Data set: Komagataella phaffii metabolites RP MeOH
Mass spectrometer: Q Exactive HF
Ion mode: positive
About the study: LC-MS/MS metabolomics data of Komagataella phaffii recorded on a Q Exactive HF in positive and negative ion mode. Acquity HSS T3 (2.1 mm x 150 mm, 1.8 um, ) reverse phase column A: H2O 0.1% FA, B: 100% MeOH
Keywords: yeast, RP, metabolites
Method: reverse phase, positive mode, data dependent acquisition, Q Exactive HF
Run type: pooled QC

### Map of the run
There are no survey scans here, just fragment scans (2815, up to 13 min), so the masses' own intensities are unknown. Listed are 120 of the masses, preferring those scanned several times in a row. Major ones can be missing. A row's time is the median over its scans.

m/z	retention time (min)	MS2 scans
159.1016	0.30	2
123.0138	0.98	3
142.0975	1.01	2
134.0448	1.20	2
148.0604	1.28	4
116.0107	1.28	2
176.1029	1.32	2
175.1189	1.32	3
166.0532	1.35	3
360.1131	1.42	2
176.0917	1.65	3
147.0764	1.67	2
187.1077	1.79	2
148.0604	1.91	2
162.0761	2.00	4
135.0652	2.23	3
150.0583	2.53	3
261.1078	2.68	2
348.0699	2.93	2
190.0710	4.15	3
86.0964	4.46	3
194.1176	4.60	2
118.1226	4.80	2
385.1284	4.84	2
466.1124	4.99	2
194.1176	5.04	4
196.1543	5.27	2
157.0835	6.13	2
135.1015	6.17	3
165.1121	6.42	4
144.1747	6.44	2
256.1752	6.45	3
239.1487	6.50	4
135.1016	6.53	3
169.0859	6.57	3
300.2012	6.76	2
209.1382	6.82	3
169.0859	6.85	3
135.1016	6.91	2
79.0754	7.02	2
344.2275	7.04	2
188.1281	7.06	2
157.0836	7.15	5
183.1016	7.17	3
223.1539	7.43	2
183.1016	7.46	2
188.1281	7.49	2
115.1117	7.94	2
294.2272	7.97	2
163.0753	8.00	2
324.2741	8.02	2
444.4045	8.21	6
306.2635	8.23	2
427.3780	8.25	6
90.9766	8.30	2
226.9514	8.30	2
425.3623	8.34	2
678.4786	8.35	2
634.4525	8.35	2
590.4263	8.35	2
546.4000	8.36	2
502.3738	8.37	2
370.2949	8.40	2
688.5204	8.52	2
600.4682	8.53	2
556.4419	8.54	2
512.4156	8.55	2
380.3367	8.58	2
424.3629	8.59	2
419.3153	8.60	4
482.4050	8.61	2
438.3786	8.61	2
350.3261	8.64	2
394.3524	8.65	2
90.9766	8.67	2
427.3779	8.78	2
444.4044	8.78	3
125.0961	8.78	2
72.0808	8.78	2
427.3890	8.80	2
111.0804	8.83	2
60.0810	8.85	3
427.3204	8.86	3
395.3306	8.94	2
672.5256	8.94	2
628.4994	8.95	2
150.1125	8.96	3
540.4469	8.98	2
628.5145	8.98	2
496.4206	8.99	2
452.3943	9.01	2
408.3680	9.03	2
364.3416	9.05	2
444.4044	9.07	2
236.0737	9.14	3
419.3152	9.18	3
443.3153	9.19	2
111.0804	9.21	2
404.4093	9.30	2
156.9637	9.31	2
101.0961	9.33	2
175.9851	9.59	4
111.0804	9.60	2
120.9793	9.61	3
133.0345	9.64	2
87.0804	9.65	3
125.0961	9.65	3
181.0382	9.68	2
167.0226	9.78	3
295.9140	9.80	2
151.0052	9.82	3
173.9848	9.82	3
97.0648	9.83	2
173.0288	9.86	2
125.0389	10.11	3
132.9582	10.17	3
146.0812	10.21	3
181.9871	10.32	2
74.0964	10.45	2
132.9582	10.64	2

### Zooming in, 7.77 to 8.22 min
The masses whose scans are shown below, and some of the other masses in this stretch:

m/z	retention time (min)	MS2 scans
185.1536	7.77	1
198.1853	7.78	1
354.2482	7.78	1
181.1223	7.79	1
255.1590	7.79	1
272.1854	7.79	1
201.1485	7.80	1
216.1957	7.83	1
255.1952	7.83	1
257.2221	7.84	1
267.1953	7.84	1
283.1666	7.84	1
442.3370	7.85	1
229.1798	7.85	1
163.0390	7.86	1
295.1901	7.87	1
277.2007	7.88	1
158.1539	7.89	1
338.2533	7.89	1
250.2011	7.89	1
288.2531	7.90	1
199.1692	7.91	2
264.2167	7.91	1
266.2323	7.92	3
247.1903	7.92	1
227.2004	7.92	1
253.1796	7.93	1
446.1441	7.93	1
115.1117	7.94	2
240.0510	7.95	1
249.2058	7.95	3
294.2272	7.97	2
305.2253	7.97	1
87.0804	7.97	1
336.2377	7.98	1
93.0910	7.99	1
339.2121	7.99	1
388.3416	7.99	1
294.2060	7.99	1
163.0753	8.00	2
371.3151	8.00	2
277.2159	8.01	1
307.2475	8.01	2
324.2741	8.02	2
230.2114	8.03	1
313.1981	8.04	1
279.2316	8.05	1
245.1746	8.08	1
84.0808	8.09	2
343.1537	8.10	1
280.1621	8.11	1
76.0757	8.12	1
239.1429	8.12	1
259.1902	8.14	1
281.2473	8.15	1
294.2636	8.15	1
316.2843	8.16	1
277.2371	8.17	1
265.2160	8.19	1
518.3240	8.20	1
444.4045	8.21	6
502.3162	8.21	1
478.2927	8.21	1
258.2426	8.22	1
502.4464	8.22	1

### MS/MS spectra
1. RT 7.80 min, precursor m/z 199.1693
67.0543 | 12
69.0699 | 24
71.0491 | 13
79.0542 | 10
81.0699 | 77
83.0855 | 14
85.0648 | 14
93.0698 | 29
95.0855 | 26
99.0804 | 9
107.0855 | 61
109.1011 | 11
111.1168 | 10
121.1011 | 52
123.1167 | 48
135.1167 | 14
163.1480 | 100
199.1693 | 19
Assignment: Peaks explained: 163.1480 C12H19+, 121.1011 C9H13+, 107.0855 C8H11+, 81.0699 C6H9+. Ion formula C12H23O2+; adduct and structure open. Confidence 1.00.

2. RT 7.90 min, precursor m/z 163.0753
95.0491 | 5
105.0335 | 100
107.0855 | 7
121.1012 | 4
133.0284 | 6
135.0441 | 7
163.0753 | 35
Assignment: Assigned ions: 135.0441 C8H7O2+, 133.0284 C8H5O2+, 107.0855 C8H11+, 105.0335 C7H5O+, 95.0491 C6H7O+. Ion formula C10H11O2+; adduct and structure open. Confidence 1.00.

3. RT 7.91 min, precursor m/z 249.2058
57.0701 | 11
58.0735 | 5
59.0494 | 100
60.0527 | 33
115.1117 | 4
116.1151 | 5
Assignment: Fragments: 115.1117 C7H15O+, 59.0494 C3H7O+, 57.0701 C4H9+. C13H29O4+; most likely C13H28O4 as [M+H]+. No structure assigned. Confidence 0.99. Likely class: Organooxygen compounds.
Ranked candidates for C13H28O4 [M+H]+:
- 3-[3-(3-butoxypropoxy)propoxy]propan-1-ol, CCCCOCCCOCCCOCCCO (0.07)
- Tri(propylene glycol) butyl ether, CCCCOCC(C)OCC(C)OCC(C)O (0.04)
- something else (0.89)

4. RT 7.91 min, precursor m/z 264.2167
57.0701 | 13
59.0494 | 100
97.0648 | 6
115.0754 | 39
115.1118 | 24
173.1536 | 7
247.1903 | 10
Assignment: Fragments: 115.1118 C7H15O+, 115.0754 C6H11O2+, 59.0494 C3H7O+, 57.0701 C4H9+. C13H30NO4+; most likely C13H26O4 as [M+NH4]+. No structure assigned. Confidence 0.95.

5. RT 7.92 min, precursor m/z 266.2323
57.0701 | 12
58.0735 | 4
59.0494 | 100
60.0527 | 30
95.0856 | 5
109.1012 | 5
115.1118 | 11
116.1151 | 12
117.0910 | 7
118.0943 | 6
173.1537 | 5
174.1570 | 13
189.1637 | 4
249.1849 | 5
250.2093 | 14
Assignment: C13H32NO4+; most likely C13H28O4 as [M+NH4]+. No structure assigned. Confidence 0.92. Likely class: Organooxygen compounds. A better scan would help confirm this.

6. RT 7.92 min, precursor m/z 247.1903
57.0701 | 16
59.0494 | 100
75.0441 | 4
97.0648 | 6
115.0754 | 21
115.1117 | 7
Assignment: Appears at about the same time as scan 4, and the two masses fit one molecule, C13H26O4, as [M+NH4]+ there and [M+H]+ here. That would make the ion C13H27O4+.

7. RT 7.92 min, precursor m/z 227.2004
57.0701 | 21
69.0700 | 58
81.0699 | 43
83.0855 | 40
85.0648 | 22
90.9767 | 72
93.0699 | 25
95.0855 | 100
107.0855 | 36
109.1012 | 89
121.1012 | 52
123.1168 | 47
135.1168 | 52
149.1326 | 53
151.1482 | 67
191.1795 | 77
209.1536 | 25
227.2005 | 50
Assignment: Assigned product ions: 109.1012 C8H13+, 95.0855 C7H11+. C14H27O2+; most likely C14H26O2 as [M+H]+. No structure assigned. Confidence 0.95.

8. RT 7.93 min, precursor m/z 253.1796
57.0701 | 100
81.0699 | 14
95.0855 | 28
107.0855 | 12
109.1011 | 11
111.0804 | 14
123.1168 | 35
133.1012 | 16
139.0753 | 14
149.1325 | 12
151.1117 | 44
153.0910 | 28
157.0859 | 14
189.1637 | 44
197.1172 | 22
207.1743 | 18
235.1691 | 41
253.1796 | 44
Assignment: Fragments: 189.1637 C14H21+, 57.0701 C4H9+. Ion formula C15H25O3+; adduct and structure open. Confidence 1.00.

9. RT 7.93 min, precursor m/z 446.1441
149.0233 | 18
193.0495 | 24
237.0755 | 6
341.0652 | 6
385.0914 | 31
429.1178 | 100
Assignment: Fragment formulas: 429.1178 C22H21O9+, 385.0914 C20H17O8+, 193.0495 C10H9O4+, 149.0233 C8H5O3+. C22H24NO9+; most likely C22H20O9 as [M+NH4]+. No structure assigned. Confidence 0.97. Likely class: Carboxylic acids and derivatives.
Ranked candidates for C22H20O9 [M+NH4]+:
- O=C1OCCOCCOC(=O)c2ccc(cc2)C(=O)OCCOC(=O)c2ccc1cc2 (0.26)
- O=C1OCCOCCOC(=O)c2cccc(c2)C(=O)OCCOC(=O)c2cccc1c2 (0.12)
- O=C1OCCOCCOC(=O)c2ccccc2C(=O)OCCOC(=O)c2ccccc21 (0.09)
- something else (0.53)

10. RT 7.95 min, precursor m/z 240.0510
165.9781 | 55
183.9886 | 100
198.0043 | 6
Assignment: C11H14NOS2+; most likely C11H13NOS2 as [M+H]+. No structure assigned. Confidence 0.99. Likely class: Benzothiazoles.

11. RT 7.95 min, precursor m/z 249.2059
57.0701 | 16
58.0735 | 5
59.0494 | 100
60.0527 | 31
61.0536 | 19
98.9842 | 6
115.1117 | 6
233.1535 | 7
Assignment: Peaks explained: 115.1117 C7H15O+, 59.0494 C3H7O+, 57.0701 C4H9+. C13H29O4+; most likely C13H28O4 as [M+H]+. No structure assigned. Confidence 0.95. Likely class: Organooxygen compounds.
Ranked candidates for C13H28O4 [M+H]+:
- 3-[3-(3-butoxypropoxy)propoxy]propan-1-ol, CCCCOCCCOCCCOCCCO (0.07)
- Tri(propylene glycol) butyl ether, CCCCOCC(C)OCC(C)OCC(C)O (0.04)
- something else (0.89)

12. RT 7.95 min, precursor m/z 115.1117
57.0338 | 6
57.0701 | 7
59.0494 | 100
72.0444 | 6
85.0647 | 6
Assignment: Assigned ions: 85.0647 C5H9O+, 59.0494 C3H7O+, 57.0701 C4H9+. C7H15O+; most likely C7H14O as [M+H]+. No structure assigned. Confidence 0.93.
Ranked candidates for C7H14O [M+H]+:
- Heptanal, CCCCCCC=O (0.41)
- 2-ethyl-3-propan-2-yloxirane, CCC1OC1C(C)C (0.09)
- 2,2,4,4-tetramethyloxetane, CC1(C)CC(C)(C)O1 (0.07)
- something else (0.43)

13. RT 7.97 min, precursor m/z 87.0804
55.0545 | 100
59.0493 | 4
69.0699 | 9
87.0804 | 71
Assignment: Fragment formulas: 69.0699 C5H9+, 55.0545 C4H7+. C5H11O+; most likely C5H10O as [M+H]+. No structure assigned. Confidence 1.00.
Ranked candidates for C5H10O [M+H]+:
- Pentanal, CCCCC=O (0.06)
- 2-Pentanone, CCCC(C)=O (0.05)
- Isovaleraldehyde, CC(C)CC=O (0.05)
- something else (0.84)

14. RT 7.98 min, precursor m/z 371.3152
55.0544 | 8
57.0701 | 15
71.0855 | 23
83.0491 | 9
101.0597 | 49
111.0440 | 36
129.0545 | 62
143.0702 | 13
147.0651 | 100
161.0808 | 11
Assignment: Assigned ions: 147.0651 C6H11O4+, 129.0545 C6H9O3+, 111.0440 C6H7O2+, 101.0597 C5H9O2+. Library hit: Di(2-ethylhexyl) adipate; C22H42O4; [M+H]+; CCCCC(CC)COC(=O)CCCCC(=O)OCC(CC)CCCC.

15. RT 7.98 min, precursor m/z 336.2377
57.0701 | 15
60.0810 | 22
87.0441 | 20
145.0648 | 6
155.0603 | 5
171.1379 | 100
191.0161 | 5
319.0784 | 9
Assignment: Assigned ions: 171.1379 C10H19O2+, 145.0648 C10H9O+, 87.0441 C4H7O2+, 57.0701 C4H9+. Ion formula C16H34NO6+; adduct and structure open. Confidence 0.90. Likely class: Fatty Acyls.

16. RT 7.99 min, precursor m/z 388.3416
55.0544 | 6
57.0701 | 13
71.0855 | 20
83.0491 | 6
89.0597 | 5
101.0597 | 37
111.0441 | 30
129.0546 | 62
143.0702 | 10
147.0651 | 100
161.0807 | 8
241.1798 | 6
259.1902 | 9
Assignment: Comes out with scan 14, and together they fit one molecule, C22H42O4, as [M+H]+ there and [M+NH4]+ here. Peaks explained: 147.0651 C6H11O4+, 129.0546 C6H9O3+. Best structure, with high confidence: Di(2-ethylhexyl) adipate, CCCCC(CC)COC(=O)CCCCC(=O)OCC(CC)CCCC (C22H42O4, [M+NH4]+). Confidence 0.92. Likely class: Fatty Acyls.
Ranked candidates for C22H42O4 [M+NH4]+:
- Di(2-ethylhexyl) adipate, CCCCC(CC)COC(=O)CCCCC(=O)OCC(CC)CCCC (0.92)
- something else (0.08)

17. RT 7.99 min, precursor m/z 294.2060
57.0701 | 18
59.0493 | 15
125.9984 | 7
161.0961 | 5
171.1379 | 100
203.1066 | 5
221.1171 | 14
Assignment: Ion formula C17H28NO3+; adduct and structure open. Another ion of the same compound would help confirm this. Confidence 0.91.

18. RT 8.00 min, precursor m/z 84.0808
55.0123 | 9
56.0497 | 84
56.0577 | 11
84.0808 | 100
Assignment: C5H10N+; most likely C5H9N as [M+H]+. No structure assigned. Confidence 0.98.
Ranked candidates for C5H9N [M+H]+:
- Pentanenitrile, CCCCC#N (0.34)
- 2-Methylbutyronitrile, CCC(C)C#N (0.06)
- something else (0.60)

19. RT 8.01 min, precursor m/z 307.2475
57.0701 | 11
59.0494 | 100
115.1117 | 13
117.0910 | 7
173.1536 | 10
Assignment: Fragments: 173.1536 C10H21O2+, 117.0910 C6H13O2+, 115.1117 C7H15O+, 59.0494 C3H7O+, 57.0701 C4H9+. C16H35O5+; most likely C16H34O5 as [M+H]+. No structure assigned. Confidence 0.99.

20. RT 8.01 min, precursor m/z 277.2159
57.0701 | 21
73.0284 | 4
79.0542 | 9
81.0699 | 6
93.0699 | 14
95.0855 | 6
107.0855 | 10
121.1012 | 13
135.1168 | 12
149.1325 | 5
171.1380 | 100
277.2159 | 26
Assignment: Fragment formulas: 171.1380 C10H19O2+, 135.1168 C10H15+, 121.1012 C9H13+, 107.0855 C8H11+, 93.0699 C7H9+, 57.0701 C4H9+. Ion formula C18H29O2+; adduct and structure open. Confidence 0.98.

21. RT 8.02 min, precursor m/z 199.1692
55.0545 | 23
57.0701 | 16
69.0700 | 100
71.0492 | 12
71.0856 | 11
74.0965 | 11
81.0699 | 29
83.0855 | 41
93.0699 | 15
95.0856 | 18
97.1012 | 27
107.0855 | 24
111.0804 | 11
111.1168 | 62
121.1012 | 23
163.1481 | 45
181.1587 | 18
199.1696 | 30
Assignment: Assigned ions: 163.1481 C12H19+, 111.1168 C8H15+, 97.1012 C7H13+, 83.0855 C6H11+, 81.0699 C6H9+, 69.0700 C5H9+. C12H23O2+; most likely C12H22O2 as [M+H]+. No structure assigned. Confidence 0.83.

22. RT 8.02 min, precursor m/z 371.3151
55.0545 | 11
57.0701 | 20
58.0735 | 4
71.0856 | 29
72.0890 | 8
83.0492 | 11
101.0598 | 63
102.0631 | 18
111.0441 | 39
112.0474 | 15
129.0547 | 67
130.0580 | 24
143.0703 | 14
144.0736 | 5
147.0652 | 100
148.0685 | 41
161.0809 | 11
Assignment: Fragment formulas: 147.0652 C6H11O4+, 129.0547 C6H9O3+, 111.0441 C6H7O2+, 101.0598 C5H9O2+. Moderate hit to Di(2-ethylhexyl) adipate, CCCCC(CC)COC(=O)CCCCC(=O)OCC(CC)CCCC; C22H42O4 as [M+H]+. The formula is firmer than the structure.

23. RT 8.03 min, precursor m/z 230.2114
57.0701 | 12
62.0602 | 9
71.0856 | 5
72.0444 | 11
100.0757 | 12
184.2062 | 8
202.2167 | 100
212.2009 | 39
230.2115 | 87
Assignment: Assigned ions: 212.2009 C13H26NO+, 202.2167 C12H28NO+. C13H28NO2+; most likely C13H27NO2 as [M+H]+. No structure assigned. Confidence 0.95.

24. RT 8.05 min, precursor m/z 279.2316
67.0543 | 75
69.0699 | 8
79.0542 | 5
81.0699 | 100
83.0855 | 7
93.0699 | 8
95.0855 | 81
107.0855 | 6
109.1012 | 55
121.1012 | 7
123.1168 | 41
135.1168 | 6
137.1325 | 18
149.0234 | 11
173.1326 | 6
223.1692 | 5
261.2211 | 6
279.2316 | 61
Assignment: Assigned ions: 95.0855 C7H11+, 81.0699 C6H9+. Ion formula C18H31O2+; adduct and structure open. Confidence 1.00. Likely class: Fatty Acyls.

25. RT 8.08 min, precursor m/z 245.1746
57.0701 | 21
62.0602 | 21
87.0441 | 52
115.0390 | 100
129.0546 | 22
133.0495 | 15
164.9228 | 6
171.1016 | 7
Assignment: Assigned product ions: 129.0546 C6H9O3+, 115.0390 C5H7O3+, 87.0441 C4H7O2+. C13H25O4+; most likely C13H24O4 as [M+H]+. No structure assigned. Confidence 0.77. Likely class: Fatty Acyls.

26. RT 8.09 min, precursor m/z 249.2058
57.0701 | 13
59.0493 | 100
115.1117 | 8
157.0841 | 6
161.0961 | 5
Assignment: Fragments: 115.1117 C7H15O+, 59.0493 C3H7O+, 57.0701 C4H9+. C13H29O4+; most likely C13H28O4 as [M+H]+. No structure assigned. Confidence 0.98. Likely class: Organooxygen compounds.
Ranked candidates for C13H28O4 [M+H]+:
- Tri(propylene glycol) butyl ether, CCCCOCC(C)OCC(C)OCC(C)O (0.11)
- 2-[2-(2-butoxypropoxy)propoxy]propan-1-ol, CCCCOC(C)COC(C)COC(C)CO (0.04)
- 3-[3-(3-butoxypropoxy)propoxy]propan-1-ol, CCCCOCCCOCCCOCCCO (0.03)
- something else (0.82)

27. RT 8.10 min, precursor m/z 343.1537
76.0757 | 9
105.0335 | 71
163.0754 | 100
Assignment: Peaks explained: 163.0754 C10H11O2+, 105.0335 C7H5O+. Tentatively Di(propylene glycol) dibenzoate, CC(COCC(C)OC(=O)c1ccccc1)OC(=O)c1ccccc1 (C20H22O5, [M+H]+). Confidence 0.60.
Ranked candidates for C20H22O5 [M+H]+:
- Di(propylene glycol) dibenzoate, CC(COCC(C)OC(=O)c1ccccc1)OC(=O)c1ccccc1 (0.60)
- 2-(2-benzoyloxypropoxy)propyl benzoate, CC(COC(=O)c1ccccc1)OCC(C)OC(=O)c1ccccc1 (0.11)
- 3-(3-benzoyloxypropoxy)propyl benzoate, O=C(OCCCOCCCOC(=O)c1ccccc1)c1ccccc1 (0.10)
- 2-(1-benzoyloxypropan-2-yloxy)propyl benzoate, CC(COC(=O)c1ccccc1)OC(C)COC(=O)c1ccccc1 (0.09)
- something else (0.10)

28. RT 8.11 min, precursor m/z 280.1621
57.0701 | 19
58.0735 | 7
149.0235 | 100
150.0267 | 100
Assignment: C16H23O4+; most likely C16H22O4 as [M+H]+. No structure assigned. Confidence 0.78. Likely class: Benzene and substituted derivatives. The selected precursor is its M+1 isotope peak.

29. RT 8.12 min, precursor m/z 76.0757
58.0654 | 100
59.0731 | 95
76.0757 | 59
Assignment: Tentatively Trimethylamine N-oxide, C[N+](C)(C)[O-] (C3H9NO, [M+H]+). Confidence 0.55. Likely class: Organonitrogen compounds.
Ranked candidates for C3H9NO [M+H]+:
- Trimethylamine N-oxide, C[N+](C)(C)[O-] (0.55)
- something else (0.45)

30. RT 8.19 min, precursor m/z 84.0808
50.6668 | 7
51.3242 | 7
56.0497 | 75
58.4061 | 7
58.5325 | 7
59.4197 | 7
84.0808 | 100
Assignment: C5H10N+; most likely C5H9N as [M+H]+. No structure assigned. A better scan would help confirm this. Confidence 0.90.
Ranked candidates for C5H9N [M+H]+:
- Pentanenitrile, CCCCC#N (0.33)
- 2-ethylcyclopropan-1-imine, CCC1CC1=N (0.09)
- 1-methyl-1-azaspiro[2.2]pentane, CN1CC12CC2 (0.09)
- something else (0.49)

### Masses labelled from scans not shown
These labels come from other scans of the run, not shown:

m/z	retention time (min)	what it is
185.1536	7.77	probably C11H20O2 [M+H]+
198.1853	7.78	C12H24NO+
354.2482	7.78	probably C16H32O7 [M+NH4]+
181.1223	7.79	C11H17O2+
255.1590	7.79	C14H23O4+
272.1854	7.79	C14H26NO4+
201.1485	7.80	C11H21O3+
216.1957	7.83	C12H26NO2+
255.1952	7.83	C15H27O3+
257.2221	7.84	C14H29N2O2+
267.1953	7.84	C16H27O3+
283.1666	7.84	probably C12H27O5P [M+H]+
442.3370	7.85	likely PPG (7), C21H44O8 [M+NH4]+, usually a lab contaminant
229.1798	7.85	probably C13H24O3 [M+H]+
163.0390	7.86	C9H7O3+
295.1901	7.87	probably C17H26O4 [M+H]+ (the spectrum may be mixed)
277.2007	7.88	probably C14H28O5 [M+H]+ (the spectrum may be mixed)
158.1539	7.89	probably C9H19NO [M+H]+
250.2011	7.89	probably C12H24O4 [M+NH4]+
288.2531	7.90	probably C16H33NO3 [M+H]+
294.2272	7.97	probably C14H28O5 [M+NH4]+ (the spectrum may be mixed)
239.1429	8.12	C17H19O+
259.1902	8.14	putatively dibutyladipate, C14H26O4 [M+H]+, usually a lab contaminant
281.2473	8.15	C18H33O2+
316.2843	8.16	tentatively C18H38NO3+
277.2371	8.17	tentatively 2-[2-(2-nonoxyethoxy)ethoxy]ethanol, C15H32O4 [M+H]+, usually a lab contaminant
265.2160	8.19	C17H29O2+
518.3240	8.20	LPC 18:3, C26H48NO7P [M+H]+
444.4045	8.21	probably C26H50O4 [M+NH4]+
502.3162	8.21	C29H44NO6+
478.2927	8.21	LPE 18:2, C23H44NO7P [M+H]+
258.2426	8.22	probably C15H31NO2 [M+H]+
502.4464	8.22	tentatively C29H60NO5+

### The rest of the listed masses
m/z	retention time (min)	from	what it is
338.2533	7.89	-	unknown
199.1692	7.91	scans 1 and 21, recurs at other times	probably C12H22O2 [M+H]+ (perhaps background, or a peak's tail)
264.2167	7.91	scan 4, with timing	probably [M+NH4]+ of the molecule that gives 247.1903 (C13H26O4)
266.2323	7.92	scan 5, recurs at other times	probably C13H28O4 [M+NH4]+ (perhaps background, or a peak's tail)
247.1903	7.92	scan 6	probably C13H26O4 [M+H]+
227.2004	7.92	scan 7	probably C14H26O2 [M+H]+
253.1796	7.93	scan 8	C15H25O3+
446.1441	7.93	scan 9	probably C22H20O9 [M+NH4]+
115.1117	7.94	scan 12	probably C7H14O [M+H]+
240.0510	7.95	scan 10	probably C11H13NOS2 [M+H]+
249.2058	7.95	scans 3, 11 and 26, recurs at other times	probably C13H28O4 [M+H]+ (perhaps background, or a peak's tail)
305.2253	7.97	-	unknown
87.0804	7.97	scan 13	probably C5H10O [M+H]+
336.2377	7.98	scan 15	C16H34NO6+
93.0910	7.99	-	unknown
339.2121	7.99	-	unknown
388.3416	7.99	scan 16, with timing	probably [M+NH4]+ of the molecule that gives 371.3151 (putatively Di(2-ethylhexyl) adipate), usually a lab contaminant
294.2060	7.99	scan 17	probably C17H28NO3+
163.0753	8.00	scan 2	C10H11O2+
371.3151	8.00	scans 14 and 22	putatively Di(2-ethylhexyl) adipate, C22H42O4 [M+H]+, usually a lab contaminant
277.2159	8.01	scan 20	C18H29O2+
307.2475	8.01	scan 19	probably C16H34O5 [M+H]+
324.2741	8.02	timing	probably [M+NH4]+ of the molecule that gives 307.2475 (C16H34O5)
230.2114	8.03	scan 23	probably C13H27NO2 [M+H]+
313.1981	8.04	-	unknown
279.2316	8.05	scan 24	C18H31O2+
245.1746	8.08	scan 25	probably C13H24O4 [M+H]+
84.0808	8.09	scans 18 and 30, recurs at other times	probably C5H9N [M+H]+ (perhaps background, or a peak's tail)
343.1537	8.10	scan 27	tentatively Di(propylene glycol) dibenzoate, C20H22O5 [M+H]+, usually a lab contaminant
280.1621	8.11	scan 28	perhaps an isotope peak of C16H23O4+
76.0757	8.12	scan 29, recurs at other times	tentatively Trimethylamine N-oxide, C3H9NO [M+H]+ (perhaps background, or a peak's tail)
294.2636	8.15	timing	probably [M+NH4]+ of the molecule that gives 277.2371 (tentatively 2-[2-(2-nonoxyethoxy)ethoxy]ethanol), usually a lab contaminant

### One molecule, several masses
- At 7.92 min, 2 masses probably come from one molecule, C13H26O4: 247.1903 [M+H]+ and 264.2167 [M+NH4]+.
- At 8.00 min, 2 masses probably come from one molecule, putatively Di(2-ethylhexyl) adipate (C22H42O4), usually a lab contaminant: 371.3151 [M+H]+ and 388.3416 [M+NH4]+.
- At 8.01 min, 2 masses probably come from one molecule, C16H34O5: 307.2475 [M+H]+ and 324.2741 [M+NH4]+.
- At 8.17 min, 2 masses probably come from one molecule, tentatively 2-[2-(2-nonoxyethoxy)ethoxy]ethanol (C15H32O4), usually a lab contaminant: 277.2371 [M+H]+ and 294.2636 [M+NH4]+.